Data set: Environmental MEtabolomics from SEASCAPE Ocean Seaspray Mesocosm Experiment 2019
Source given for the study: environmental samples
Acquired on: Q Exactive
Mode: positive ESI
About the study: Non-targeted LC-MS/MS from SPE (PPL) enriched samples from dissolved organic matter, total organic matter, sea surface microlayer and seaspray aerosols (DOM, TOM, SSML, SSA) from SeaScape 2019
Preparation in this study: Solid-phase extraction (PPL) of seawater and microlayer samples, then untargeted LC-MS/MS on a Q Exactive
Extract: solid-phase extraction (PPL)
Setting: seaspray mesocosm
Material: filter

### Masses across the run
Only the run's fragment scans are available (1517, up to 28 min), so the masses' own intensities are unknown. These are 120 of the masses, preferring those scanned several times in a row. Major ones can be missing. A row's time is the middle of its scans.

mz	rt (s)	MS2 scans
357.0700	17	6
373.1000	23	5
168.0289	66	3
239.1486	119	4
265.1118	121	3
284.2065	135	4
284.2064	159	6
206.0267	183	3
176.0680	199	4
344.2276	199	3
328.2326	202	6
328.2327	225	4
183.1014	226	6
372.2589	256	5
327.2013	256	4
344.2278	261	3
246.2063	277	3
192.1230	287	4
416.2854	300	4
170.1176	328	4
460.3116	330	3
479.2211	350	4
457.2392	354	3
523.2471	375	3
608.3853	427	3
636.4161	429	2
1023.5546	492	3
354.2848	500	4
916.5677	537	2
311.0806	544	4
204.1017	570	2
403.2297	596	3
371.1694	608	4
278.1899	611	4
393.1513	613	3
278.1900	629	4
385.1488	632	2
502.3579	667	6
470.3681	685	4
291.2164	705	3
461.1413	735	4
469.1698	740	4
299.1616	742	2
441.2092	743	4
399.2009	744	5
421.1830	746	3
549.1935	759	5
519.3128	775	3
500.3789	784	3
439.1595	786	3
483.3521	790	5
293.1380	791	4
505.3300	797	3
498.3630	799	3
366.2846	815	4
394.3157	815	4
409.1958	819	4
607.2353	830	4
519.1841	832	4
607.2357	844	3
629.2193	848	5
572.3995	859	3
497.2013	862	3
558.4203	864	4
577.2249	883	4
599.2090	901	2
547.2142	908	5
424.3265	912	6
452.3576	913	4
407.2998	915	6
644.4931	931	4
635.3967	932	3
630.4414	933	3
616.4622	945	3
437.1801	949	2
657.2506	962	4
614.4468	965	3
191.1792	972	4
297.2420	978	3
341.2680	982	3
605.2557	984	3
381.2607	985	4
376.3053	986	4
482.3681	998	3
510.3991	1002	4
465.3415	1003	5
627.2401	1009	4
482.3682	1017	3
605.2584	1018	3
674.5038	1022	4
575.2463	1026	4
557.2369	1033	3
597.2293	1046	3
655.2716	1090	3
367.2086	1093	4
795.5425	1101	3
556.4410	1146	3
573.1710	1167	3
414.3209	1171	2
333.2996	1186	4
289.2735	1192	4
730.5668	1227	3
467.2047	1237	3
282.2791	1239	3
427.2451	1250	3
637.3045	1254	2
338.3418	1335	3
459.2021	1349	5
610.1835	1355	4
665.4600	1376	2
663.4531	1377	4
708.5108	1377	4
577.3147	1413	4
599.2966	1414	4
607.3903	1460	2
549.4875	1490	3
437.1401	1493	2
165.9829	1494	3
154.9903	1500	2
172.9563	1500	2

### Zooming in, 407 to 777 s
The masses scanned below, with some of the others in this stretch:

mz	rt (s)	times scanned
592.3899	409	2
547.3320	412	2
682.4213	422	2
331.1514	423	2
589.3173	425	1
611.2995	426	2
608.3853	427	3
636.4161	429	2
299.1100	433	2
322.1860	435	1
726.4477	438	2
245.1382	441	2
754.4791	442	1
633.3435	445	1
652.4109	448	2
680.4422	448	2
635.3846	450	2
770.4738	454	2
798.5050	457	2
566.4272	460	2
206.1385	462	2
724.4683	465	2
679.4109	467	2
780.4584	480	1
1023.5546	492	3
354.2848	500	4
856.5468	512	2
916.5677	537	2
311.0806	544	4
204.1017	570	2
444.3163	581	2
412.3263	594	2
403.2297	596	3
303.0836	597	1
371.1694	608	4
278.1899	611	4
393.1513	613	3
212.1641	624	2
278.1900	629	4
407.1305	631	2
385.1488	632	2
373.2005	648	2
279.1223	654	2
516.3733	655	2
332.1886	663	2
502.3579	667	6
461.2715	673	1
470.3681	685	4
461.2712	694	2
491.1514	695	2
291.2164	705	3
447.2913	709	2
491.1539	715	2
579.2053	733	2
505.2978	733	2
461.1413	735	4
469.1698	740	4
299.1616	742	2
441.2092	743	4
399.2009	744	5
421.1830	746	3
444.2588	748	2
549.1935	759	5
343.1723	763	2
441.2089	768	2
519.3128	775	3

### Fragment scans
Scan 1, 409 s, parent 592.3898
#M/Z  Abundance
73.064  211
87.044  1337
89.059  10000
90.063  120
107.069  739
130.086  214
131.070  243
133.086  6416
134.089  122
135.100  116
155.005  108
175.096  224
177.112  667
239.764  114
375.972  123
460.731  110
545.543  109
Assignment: Ion C26H58NO13+, likely [M+NH4]+ of C26H54O13; structure open.
Chance of each structure for C26H54O13 [M+NH4]+:
  CCOCCOCCOCCOCCOCCOCCOCCOCCOCCOCCOCCOCCO: 0.43
  OCCOCCOCCOCCOCCOCCCCOCCOCCOCCOCCOCCOCCO: 0.05
  something else: 0.52
Annotated peaks:
  87.044 C4H7O2+
  89.059 C4H9O2+
  107.069 C4H11O3+
  133.086 C6H13O3+
  177.112 C8H17O4+

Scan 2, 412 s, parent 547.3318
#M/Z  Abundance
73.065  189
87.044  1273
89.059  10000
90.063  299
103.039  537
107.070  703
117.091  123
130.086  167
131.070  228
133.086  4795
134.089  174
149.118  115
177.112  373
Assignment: Likely dodecaethylene glycol, OCCOCCOCCOCCOCCOCCOCCOCCOCCOCCOCCOCCO (C24H50O13, [M+H]+).
Chance of each structure for C24H50O13 [M+H]+:
  dodecaethylene glycol, OCCOCCOCCOCCOCCOCCOCCOCCOCCOCCOCCOCCO: 0.84
  something else: 0.16
Annotated peaks:
  87.044 C4H7O2+
  89.059 C4H9O2+ from *CCOCCO
  103.039 C4H7O3+
  107.070 C4H11O3+ from *OCCOCCO
  133.086 C6H13O3+ from *CCOCCOCCO

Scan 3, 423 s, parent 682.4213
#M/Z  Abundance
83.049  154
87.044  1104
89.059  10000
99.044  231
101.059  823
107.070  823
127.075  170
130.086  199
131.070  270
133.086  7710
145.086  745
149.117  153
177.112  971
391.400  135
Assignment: Ion C29H64NO16+, likely [M+NH4]+ of C29H60O16; structure open.
Chance of each structure for C29H60O16 [M+NH4]+:
  OCCOCCOCCOCCOCCOCCOCCOCC(O)COCCOCCOCCOCCOCCOCCO (in silico): 0.09
  COC(O)COCCOCCOCCOCCOCCOCCOCCOCCOCCOCCOCCOCCOCCO: 0.05
  OCCOCCOCCOCCOCCOCCOCC(O)CC(O)COCCOCCOCCOCCOCCOCCO (in silico): 0.03
  something else: 0.83
Annotated peaks:
  87.044 C4H7O2+
  89.059 C4H9O2+
  101.059 C5H9O2+
  107.070 C4H11O3+
  133.086 C6H13O3+
  145.086 C7H13O3+
  177.112 C8H17O4+

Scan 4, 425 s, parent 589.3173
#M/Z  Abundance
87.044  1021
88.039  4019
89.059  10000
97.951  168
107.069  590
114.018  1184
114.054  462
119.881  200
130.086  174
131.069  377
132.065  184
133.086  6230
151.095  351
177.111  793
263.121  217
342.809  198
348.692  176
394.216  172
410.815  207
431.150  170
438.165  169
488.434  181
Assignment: Small ions: 133.086 C6H13O3+, 114.018 C4H4NO3+, 89.059 C4H9O2+, 88.039 C3H6NO2+, 87.044 C4H7O2+. Possible markers: 133.086 (polyethylene glycol unit), 89.059 (polyethylene glycol unit). No confident formula. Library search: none.

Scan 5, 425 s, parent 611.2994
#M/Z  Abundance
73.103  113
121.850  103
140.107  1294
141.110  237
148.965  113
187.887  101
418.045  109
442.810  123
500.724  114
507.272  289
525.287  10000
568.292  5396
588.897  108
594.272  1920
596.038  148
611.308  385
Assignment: Precursor loses NH3 to 594.272, HNCO to 568.292. Tentative formulas, best first: C30H47N2O9S+ 0.65. Under C30H47N2O9S+: assigned ions: 594.272 C30H44NO9S+, 568.292 C29H46NO8S+, 525.287 C28H45O7S+, 140.107 C8H14NO+. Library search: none.

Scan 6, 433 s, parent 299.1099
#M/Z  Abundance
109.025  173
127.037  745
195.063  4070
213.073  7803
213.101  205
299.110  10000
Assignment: Likely 3R-[3R-(3R-Hydroxybutyryloxy)-butyryloxy)buteric acid, CC(O)CC(=O)OC(C)CC(=O)OC(C)CC(=O)O (C12H20O7, [M+Na]+).
Chance of each structure for C12H20O7 [M+Na]+:
  3R-[3R-(3R-Hydroxybutyryloxy)-butyryloxy)buteric acid, CC(O)CC(=O)OC(C)CC(=O)OC(C)CC(=O)O: 0.71
  something else: 0.29
Annotated peaks:
  127.037 C4H8NaO3+ (C8H12O4 lost)
  195.063 C8H12NaO4+ (C4H8O3 lost)
  213.073 C8H14NaO5+ (C4H6O2 lost)
  299.110 precursor

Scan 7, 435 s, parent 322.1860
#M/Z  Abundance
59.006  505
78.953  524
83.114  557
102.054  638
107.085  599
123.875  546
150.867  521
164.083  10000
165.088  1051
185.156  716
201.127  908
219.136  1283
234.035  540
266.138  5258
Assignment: Small ions: 107.085 C8H11+. Tentative formulas, best first: C14H28NO7+ 0.15. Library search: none.

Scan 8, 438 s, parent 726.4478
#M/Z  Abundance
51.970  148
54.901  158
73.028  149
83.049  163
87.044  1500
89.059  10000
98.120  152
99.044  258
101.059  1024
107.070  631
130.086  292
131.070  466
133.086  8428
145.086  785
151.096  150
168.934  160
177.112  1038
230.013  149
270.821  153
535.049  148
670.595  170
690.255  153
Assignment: Ion C31H68NO17+, likely [M+NH4]+ of C31H64O17; structure open. Likely class: Glycerolipids.
Chance of each structure for C31H64O17 [M+NH4]+:
  OCCOCCOCCOCCOCCOCCOCCOCC(O)COCCOCCOCCOCCOCCOCCOCCO (in silico): 0.07
  OCCOCCOCCOCCOCCOCCOCCOCCOCC(O)COCCOCCOCCOCCOCCOCCO (in silico): 0.03
  something else: 0.90
Annotated peaks:
  87.044 C4H7O2+
  89.059 C4H9O2+
  101.059 C5H9O2+
  107.070 C4H11O3+
  131.070 C6H11O3+
  133.086 C6H13O3+
  145.086 C7H13O3+
  177.112 C8H17O4+

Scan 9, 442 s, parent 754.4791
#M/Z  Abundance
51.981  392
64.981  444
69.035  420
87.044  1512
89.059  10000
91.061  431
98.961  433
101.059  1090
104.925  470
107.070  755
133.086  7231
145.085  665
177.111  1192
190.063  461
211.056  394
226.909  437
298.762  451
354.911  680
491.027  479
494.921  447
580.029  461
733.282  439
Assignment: Small ions: 145.085 C7H13O3+, 133.086 C6H13O3+, 107.070 C4H11O3+, 101.059 C5H9O2+, 89.059 C4H9O2+, 87.044 C4H7O2+. Possible markers: 133.086 (polyethylene glycol unit), 89.059 (polyethylene glycol unit). No confident formula. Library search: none.

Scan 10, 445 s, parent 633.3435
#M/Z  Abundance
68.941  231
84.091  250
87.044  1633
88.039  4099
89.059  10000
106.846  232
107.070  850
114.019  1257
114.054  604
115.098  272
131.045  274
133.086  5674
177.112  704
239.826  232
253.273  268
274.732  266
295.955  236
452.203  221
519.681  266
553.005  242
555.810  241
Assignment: Small ions: 133.086 C6H13O3+, 114.054 C5H8NO2+, 114.019 C4H4NO3+, 107.070 C4H11O3+, 89.059 C4H9O2+, 88.039 C3H6NO2+, 87.044 C4H7O2+. Possible markers: 133.086 (polyethylene glycol unit), 89.059 (polyethylene glycol unit). Tentative formulas, best first: C26H53N2O15+ 0.20. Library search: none.

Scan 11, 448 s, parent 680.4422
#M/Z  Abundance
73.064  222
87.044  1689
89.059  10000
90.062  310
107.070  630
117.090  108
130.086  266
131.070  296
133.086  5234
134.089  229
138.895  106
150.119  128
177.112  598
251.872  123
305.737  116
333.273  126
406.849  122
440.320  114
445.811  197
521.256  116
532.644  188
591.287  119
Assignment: Ion C30H66NO15+, likely [M+NH4]+ of C30H62O15; structure open. Likely class: Organooxygen compounds.
Chance of each structure for C30H62O15 [M+NH4]+:
  CCOCCOCCOCCOCCOCCOCCOCCOCCOCCOCCOCCOCCOCCOCCO: 0.43
  OCCOCCOCCOCCOCCOCCOCCCCOCCOCCOCCOCCOCCOCCOCCO: 0.17
  something else: 0.40
Annotated peaks:
  87.044 C4H7O2+
  89.059 C4H9O2+
  107.070 C4H11O3+
  133.086 C6H13O3+
  177.112 C8H17O4+

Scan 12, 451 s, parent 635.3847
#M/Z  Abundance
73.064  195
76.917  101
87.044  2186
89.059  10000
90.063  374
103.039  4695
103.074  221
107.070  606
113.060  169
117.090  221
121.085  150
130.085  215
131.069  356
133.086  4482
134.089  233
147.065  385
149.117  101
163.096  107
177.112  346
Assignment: Tentatively HO-PEG14-OH, OCCOCCOCCOCCOCCOCCOCCOCCOCCOCCOCCOCCOCCOCCO (C28H58O15, [M+H]+). Likely class: Organooxygen compounds.
Chance of each structure for C28H58O15 [M+H]+:
  HO-PEG14-OH, OCCOCCOCCOCCOCCOCCOCCOCCOCCOCCOCCOCCOCCOCCO: 0.59
  something else: 0.41
Annotated peaks:
  87.044 C4H7O2+
  89.059 C4H9O2+
  103.039 C4H7O3+
  107.070 C4H11O3+
  133.086 C6H13O3+

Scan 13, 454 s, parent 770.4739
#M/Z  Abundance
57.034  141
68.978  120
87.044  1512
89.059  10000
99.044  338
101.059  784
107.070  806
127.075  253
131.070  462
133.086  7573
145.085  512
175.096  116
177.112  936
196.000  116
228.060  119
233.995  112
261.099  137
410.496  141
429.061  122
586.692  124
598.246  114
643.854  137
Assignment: Ion C33H72NO18+, likely [M+NH4]+ of C33H68O18; structure open.
Chance of each structure for C33H68O18 [M+NH4]+:
  OCCOCCOCCOCCOCCOCC(COCCOCCOCCOCCOCCO)OCCOCCOCCOCCOCCO: 0.13
  something else: 0.87
Annotated peaks:
  87.044 C4H7O2+
  89.059 C4H9O2+
  101.059 C5H9O2+
  107.070 C4H11O3+
  131.070 C6H11O3+
  133.086 C6H13O3+
  145.085 C7H13O3+
  177.112 C8H17O4+

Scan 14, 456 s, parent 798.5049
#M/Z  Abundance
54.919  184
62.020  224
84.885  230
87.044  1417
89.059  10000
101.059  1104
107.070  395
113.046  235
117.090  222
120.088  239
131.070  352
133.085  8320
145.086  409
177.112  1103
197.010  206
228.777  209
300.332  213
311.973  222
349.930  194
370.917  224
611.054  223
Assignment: Best ion formula, uncertain: C35H76NO18+.
Chance of each structure for C35H72O18 [M+NH4]+:
  COCCOCCOCCOCCOCCOCCOCCOCCOCCOCCOCCOCCOCCOCCOCCOCCOCCO: 0.17
  OCCOCCOCCOCCOCCOCCOCCOCCOCCCOCCOCCOCCOCCOCCOCCOCCOCCO (in silico): 0.04
  something else: 0.79
Annotated peaks:
  87.044 C4H7O2+
  89.059 C4H9O2+
  101.059 C5H9O2+
  133.085 C6H13O3+
  145.086 C7H13O3+
  177.112 C8H17O4+

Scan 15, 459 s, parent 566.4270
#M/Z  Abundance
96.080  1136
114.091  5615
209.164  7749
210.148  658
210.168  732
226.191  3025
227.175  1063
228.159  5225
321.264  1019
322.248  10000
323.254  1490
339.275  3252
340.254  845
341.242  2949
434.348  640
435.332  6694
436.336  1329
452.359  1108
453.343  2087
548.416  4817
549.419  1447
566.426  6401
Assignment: Best ion formula, uncertain: C30H56N5O5+.
Chance of each structure for C30H55N5O5 [M+H]+:
  O=C1CCCCCNC(=O)CCCCCNC(=O)CCCCCNC(=O)CCCCCNC(=O)CCCCCN1: 0.11
  N#CCCCCCNC(=O)CCCCCNC(=O)CCCCCNC(=O)CCCCCNC(=O)CCCCCO (in silico): 0.07
  something else: 0.82
Annotated peaks:
  96.080 C6H10N+
  114.091 C6H12NO+
  209.164 C12H21N2O+
  210.148 C12H20NO2+
  226.191 C12H24N3O+
  227.175 C12H23N2O2+
  228.159 C12H22NO3+
  321.264 C18H33N4O+
  322.248 C18H32N3O2+
  339.275 C18H35N4O2+
  341.242 C18H33N2O4+
  434.348 C24H44N5O2+ (C6H12O3 lost)
  435.332 C24H43N4O3+ (C6H13NO2 lost)
  452.359 C24H46N5O3+ (C6H10O2 lost)
  453.343 C24H45N4O4+ (C6H11NO lost)
  548.416 C30H54N5O4+ (H2O lost)
  566.426 precursor

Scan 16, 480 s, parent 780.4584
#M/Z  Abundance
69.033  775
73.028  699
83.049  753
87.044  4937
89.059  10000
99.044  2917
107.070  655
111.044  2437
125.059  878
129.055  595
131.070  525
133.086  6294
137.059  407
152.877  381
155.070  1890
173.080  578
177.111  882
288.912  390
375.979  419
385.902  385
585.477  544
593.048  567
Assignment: Small ions: 155.070 C8H11O3+, 133.086 C6H13O3+, 131.070 C6H11O3+, 129.055 C6H9O3+, 125.059 C7H9O2+, 111.044 C6H7O2+, 107.070 C4H11O3+, 99.044 C5H7O2+, 89.059 C4H9O2+, 87.044 C4H7O2+, 83.049 C5H7O+, 73.028 C3H5O2+, 69.033 C4H5O+. Possible markers: 133.086 (polyethylene glycol unit), 89.059 (polyethylene glycol unit). No confident formula. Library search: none.

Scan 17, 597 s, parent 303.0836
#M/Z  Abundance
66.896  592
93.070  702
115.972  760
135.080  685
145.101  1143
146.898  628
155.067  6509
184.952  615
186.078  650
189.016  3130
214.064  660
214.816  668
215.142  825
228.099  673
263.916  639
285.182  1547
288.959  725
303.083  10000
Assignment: Best ion formula, uncertain: C14H16NaO6+.
Chance of each structure for C14H16O6 [M+Na]+:
  CC1(C)OCC(COC(=O)c2ccccc2C(=O)O)O1: 0.14
  2-(5-carboxypentoxycarbonyl)benzoic acid, O=C(O)CCCCCOC(=O)c1ccccc1C(=O)O: 0.10
  something else: 0.76
Annotated peaks:
  93.070 C7H9+
  135.080 C9H11O+ (C5H5NaO5 lost)
  145.101 C11H13+ (C3H3NaO6 lost)
  155.067 C6H12NaO3+ (C8H4O3 lost)
  189.016 C8H6NaO4+ (C6H10O2 lost)
  303.083 precursor

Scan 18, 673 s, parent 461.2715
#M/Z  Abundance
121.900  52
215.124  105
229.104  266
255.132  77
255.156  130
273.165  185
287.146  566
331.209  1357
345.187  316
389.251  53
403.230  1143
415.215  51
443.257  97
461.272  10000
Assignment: Ion C21H42NaO9+, likely [M+Na]+ of C21H42O9; structure open.
Chance of each structure for C21H42O9 [M+Na]+:
  CC(O)COC(C)COC(C)COC(C)COC(C)COC(C)COC(C)C(=O)O (in silico): 0.08
  CC(O)COC(C)COC(C)COC(C)COC(C)COC(C)COCCC(=O)O: 0.06
  CC(=O)COC(C)COC(CO)COC(C)COC(C)COC(C)COC(C)CO (in silico): 0.05
  something else: 0.81
Annotated peaks:
  229.104 C9H18NaO5+
  255.156 C12H24NaO4+
  287.146 C12H24NaO6+ (C9H18O3 lost)
  331.209 C15H32NaO6+ (C6H10O3 lost)
  345.187 C15H30NaO7+ (C6H12O2 lost)
  403.230 C18H36NaO8+ (C3H6O lost)
  461.272 precursor

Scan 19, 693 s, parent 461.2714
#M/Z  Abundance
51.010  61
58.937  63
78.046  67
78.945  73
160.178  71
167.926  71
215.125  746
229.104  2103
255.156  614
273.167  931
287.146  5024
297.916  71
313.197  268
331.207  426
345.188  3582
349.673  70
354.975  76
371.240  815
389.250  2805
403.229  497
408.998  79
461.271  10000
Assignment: Ion C21H42NaO9+, likely [M+Na]+ of C21H42O9; structure open.
Chance of each structure for C21H42O9 [M+Na]+:
  CC(O)COC(C)COC(C)COC(C)COC(C)COC(C)COC(C)C(=O)O (in silico): 0.09
  CC(O)COC(C)COC(C)COC(C)COC(C)COC(C)COCCC(=O)O: 0.06
  CC(=O)COC(C)COC(CO)COC(C)COC(C)COC(C)COC(C)CO (in silico): 0.04
  something else: 0.81
Annotated peaks:
  215.125 C9H20NaO4+
  229.104 C9H18NaO5+
  255.156 C12H24NaO4+
  273.167 C12H26NaO5+ (C9H16O4 lost)
  287.146 C12H24NaO6+ (C9H18O3 lost)
  313.197 C15H30NaO5+ (C6H12O4 lost)
  345.188 C15H30NaO7+ (C6H12O2 lost)
  371.240 C18H36NaO6+ (C3H6O3 lost)
  389.250 C18H38NaO7+ (C3H4O2 lost)
  403.229 C18H36NaO8+ (C3H6O lost)
  461.271 precursor

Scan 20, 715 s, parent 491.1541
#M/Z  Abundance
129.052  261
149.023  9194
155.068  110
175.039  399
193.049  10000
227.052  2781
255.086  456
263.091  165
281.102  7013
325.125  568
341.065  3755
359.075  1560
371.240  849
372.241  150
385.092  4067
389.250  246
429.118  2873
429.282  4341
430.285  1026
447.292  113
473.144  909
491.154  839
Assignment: Ion formula C24H27O11+; adduct and structure open. Likely class: Carboxylic acids and derivatives.
Annotated peaks:
  149.023 C8H5O3+
  193.049 C10H9O4+
  255.086 C12H15O6+
  281.102 C14H17O6+
  341.065 C18H13O7+ (C6H14O4 lost)
  359.075 C18H15O8+ (C6H12O3 lost)
  385.092 C20H17O8+ (C4H10O3 lost)
  429.118 C22H21O9+ (C2H6O2 lost)
  473.144 C24H25O10+ (H2O lost)
  491.154 precursor

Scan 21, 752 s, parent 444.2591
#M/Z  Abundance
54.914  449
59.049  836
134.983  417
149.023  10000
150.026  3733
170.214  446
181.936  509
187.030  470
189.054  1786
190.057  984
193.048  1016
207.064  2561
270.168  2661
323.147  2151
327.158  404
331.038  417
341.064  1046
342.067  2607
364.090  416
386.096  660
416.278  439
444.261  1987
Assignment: Ion C22H38NO8+, likely [M+NH4]+ of C22H34O8; structure open.
Annotated peaks:
  59.049 C3H7O+
  149.023 C8H5O3+
  189.054 C11H9O3+
  193.048 C10H9O4+
  207.064 C11H11O4+
  327.158 C20H23O4+
  444.261 precursor

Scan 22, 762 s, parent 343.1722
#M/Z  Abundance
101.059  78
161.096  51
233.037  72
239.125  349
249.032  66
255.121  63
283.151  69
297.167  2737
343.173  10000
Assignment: Best ion formula, uncertain: C15H28NaO7+.
Annotated peaks:
  239.125 C11H20NaO4+ (C4H8O3 lost)
  297.167 C14H26NaO5+ (CH2O2 lost)
  343.173 precursor

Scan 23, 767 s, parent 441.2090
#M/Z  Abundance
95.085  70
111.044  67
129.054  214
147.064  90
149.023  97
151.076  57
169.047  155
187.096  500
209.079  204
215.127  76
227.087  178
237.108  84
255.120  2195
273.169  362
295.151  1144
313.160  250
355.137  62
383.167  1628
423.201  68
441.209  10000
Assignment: Precursor loses C6H10O4 to 295.151. Small ions: 129.054 C6H9O3+. No confident formula. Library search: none.

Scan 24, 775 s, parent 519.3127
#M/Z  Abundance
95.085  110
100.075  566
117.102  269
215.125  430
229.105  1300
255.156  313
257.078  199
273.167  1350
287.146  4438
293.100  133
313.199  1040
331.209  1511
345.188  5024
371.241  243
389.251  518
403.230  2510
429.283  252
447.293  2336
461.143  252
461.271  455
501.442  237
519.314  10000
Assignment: Ion C24H48NaO10+, likely [M+Na]+ of C24H48O10; structure open.
Chance of each structure for C24H48O10 [M+Na]+:
  CC(O)COC(C)COC(C)COC(C)COC(C)COC(C)COC(C)COCCC(=O)O: 0.16
  CC(O)COC(C)COC(C)COC(C)COC(C)COC(C)COC(C)COC(C)C(=O)O (in silico): 0.06
  CC(CO)OCC(C)OCC(C)OCC(C)OCC(C)OCC(C)OCC(C)OCCC(=O)O (in silico): 0.03
  something else: 0.75
Annotated peaks:
  215.125 C9H20NaO4+
  229.105 C9H18NaO5+
  255.156 C12H24NaO4+
  273.167 C12H26NaO5+
  287.146 C12H24NaO6+
  313.199 C15H30NaO5+
  331.209 C15H32NaO6+ (C9H16O4 lost)
  345.188 C15H30NaO7+ (C9H18O3 lost)
  371.241 C18H36NaO6+ (C6H12O4 lost)
  389.251 C18H38NaO7+ (C6H10O3 lost)
  403.230 C18H36NaO8+ (C6H12O2 lost)
  429.283 C23H41O7+
  447.293 C21H44NaO8+ (C3H4O2 lost)
  461.271 C21H42NaO9+ (C3H6O lost)
  519.314 precursor

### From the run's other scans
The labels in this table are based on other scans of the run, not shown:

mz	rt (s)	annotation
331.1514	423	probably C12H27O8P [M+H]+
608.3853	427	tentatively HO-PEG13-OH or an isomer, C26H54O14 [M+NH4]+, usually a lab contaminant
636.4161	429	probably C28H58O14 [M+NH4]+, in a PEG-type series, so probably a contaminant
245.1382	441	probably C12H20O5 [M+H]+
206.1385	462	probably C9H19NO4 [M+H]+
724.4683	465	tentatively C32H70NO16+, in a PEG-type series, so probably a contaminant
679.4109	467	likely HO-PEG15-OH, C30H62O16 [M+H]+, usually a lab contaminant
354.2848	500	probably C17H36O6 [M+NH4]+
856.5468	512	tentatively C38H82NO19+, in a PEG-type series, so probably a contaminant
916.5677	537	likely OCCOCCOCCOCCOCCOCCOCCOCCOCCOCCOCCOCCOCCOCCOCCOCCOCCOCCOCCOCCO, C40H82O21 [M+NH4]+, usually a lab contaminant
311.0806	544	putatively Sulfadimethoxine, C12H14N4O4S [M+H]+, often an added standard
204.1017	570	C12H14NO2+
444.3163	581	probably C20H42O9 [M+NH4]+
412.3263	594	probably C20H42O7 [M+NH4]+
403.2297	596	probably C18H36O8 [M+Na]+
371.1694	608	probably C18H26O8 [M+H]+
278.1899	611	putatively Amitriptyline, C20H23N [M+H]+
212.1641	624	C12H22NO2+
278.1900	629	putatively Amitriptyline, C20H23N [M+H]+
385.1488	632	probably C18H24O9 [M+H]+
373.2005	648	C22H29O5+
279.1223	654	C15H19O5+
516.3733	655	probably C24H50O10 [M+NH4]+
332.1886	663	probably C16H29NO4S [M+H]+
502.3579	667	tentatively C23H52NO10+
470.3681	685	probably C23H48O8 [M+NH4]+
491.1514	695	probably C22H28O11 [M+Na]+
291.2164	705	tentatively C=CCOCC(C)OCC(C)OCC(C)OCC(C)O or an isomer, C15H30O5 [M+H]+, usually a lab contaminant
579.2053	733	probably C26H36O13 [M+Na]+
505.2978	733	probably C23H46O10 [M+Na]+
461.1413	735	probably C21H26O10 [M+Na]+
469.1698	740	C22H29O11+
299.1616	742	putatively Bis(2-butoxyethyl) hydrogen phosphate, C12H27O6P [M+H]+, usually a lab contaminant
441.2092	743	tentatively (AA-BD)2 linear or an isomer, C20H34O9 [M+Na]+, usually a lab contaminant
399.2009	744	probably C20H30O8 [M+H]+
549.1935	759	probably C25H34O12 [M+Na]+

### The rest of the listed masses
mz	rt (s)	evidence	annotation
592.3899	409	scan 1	probably C26H54O13 [M+NH4]+, in a PEG-type series, so probably a contaminant
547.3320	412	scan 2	likely dodecaethylene glycol, C24H50O13 [M+H]+, usually a lab contaminant
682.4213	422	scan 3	probably C29H60O16 [M+NH4]+, in a PEG-type series, so probably a contaminant
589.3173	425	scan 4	unlabelled
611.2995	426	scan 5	unlabelled
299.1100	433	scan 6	likely 3R-[3R-(3R-Hydroxybutyryloxy)-butyryloxy)buteric acid, C12H20O7 [M+Na]+
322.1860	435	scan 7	unlabelled
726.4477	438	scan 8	probably C31H64O17 [M+NH4]+, in a PEG-type series, so probably a contaminant
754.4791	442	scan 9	unlabelled
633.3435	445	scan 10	unlabelled
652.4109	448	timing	probably [M+NH4]+ of the molecule that gives 635.3846 (tentatively HO-PEG14-OH), usually a lab contaminant
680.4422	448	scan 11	probably C30H62O15 [M+NH4]+, in a PEG-type series, so probably a contaminant
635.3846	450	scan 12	tentatively HO-PEG14-OH, C28H58O15 [M+H]+, usually a lab contaminant
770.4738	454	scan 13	probably C33H68O18 [M+NH4]+, in a PEG-type series, so probably a contaminant
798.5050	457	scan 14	tentatively C35H76NO18+
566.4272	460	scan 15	tentatively C30H56N5O5+
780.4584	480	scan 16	unlabelled
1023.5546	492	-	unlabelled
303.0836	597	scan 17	tentatively C14H16NaO6+
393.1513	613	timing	probably [M+Na]+ of the molecule that gives 371.1694 (C18H26O8)
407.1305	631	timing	probably [M+Na]+ of the molecule that gives 385.1488 (C18H24O9)
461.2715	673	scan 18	probably C21H42O9 [M+Na]+
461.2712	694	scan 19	probably C21H42O9 [M+Na]+
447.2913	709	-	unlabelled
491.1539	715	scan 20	C24H27O11+
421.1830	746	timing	probably [M+Na]+ of the molecule that gives 399.2009 (C20H30O8)
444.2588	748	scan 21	probably C22H34O8 [M+NH4]+
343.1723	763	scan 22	tentatively C15H28NaO7+
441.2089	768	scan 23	unlabelled
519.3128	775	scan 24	probably C24H48O10 [M+Na]+

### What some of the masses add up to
- At 450 s, 2 masses probably come from one molecule, tentatively HO-PEG14-OH (C28H58O15), usually a lab contaminant: 635.3846 [M+H]+ and 652.4109 [M+NH4]+.
- At 608 s, 2 masses probably come from one molecule, C18H26O8: 371.1694 [M+H]+ and 393.1513 [M+Na]+.
- At 632 s, 2 masses probably come from one molecule, C18H24O9: 385.1488 [M+H]+ and 407.1305 [M+Na]+.
- At 744 s, 2 masses probably come from one molecule, C20H30O8: 399.2009 [M+H]+ and 421.1830 [M+Na]+.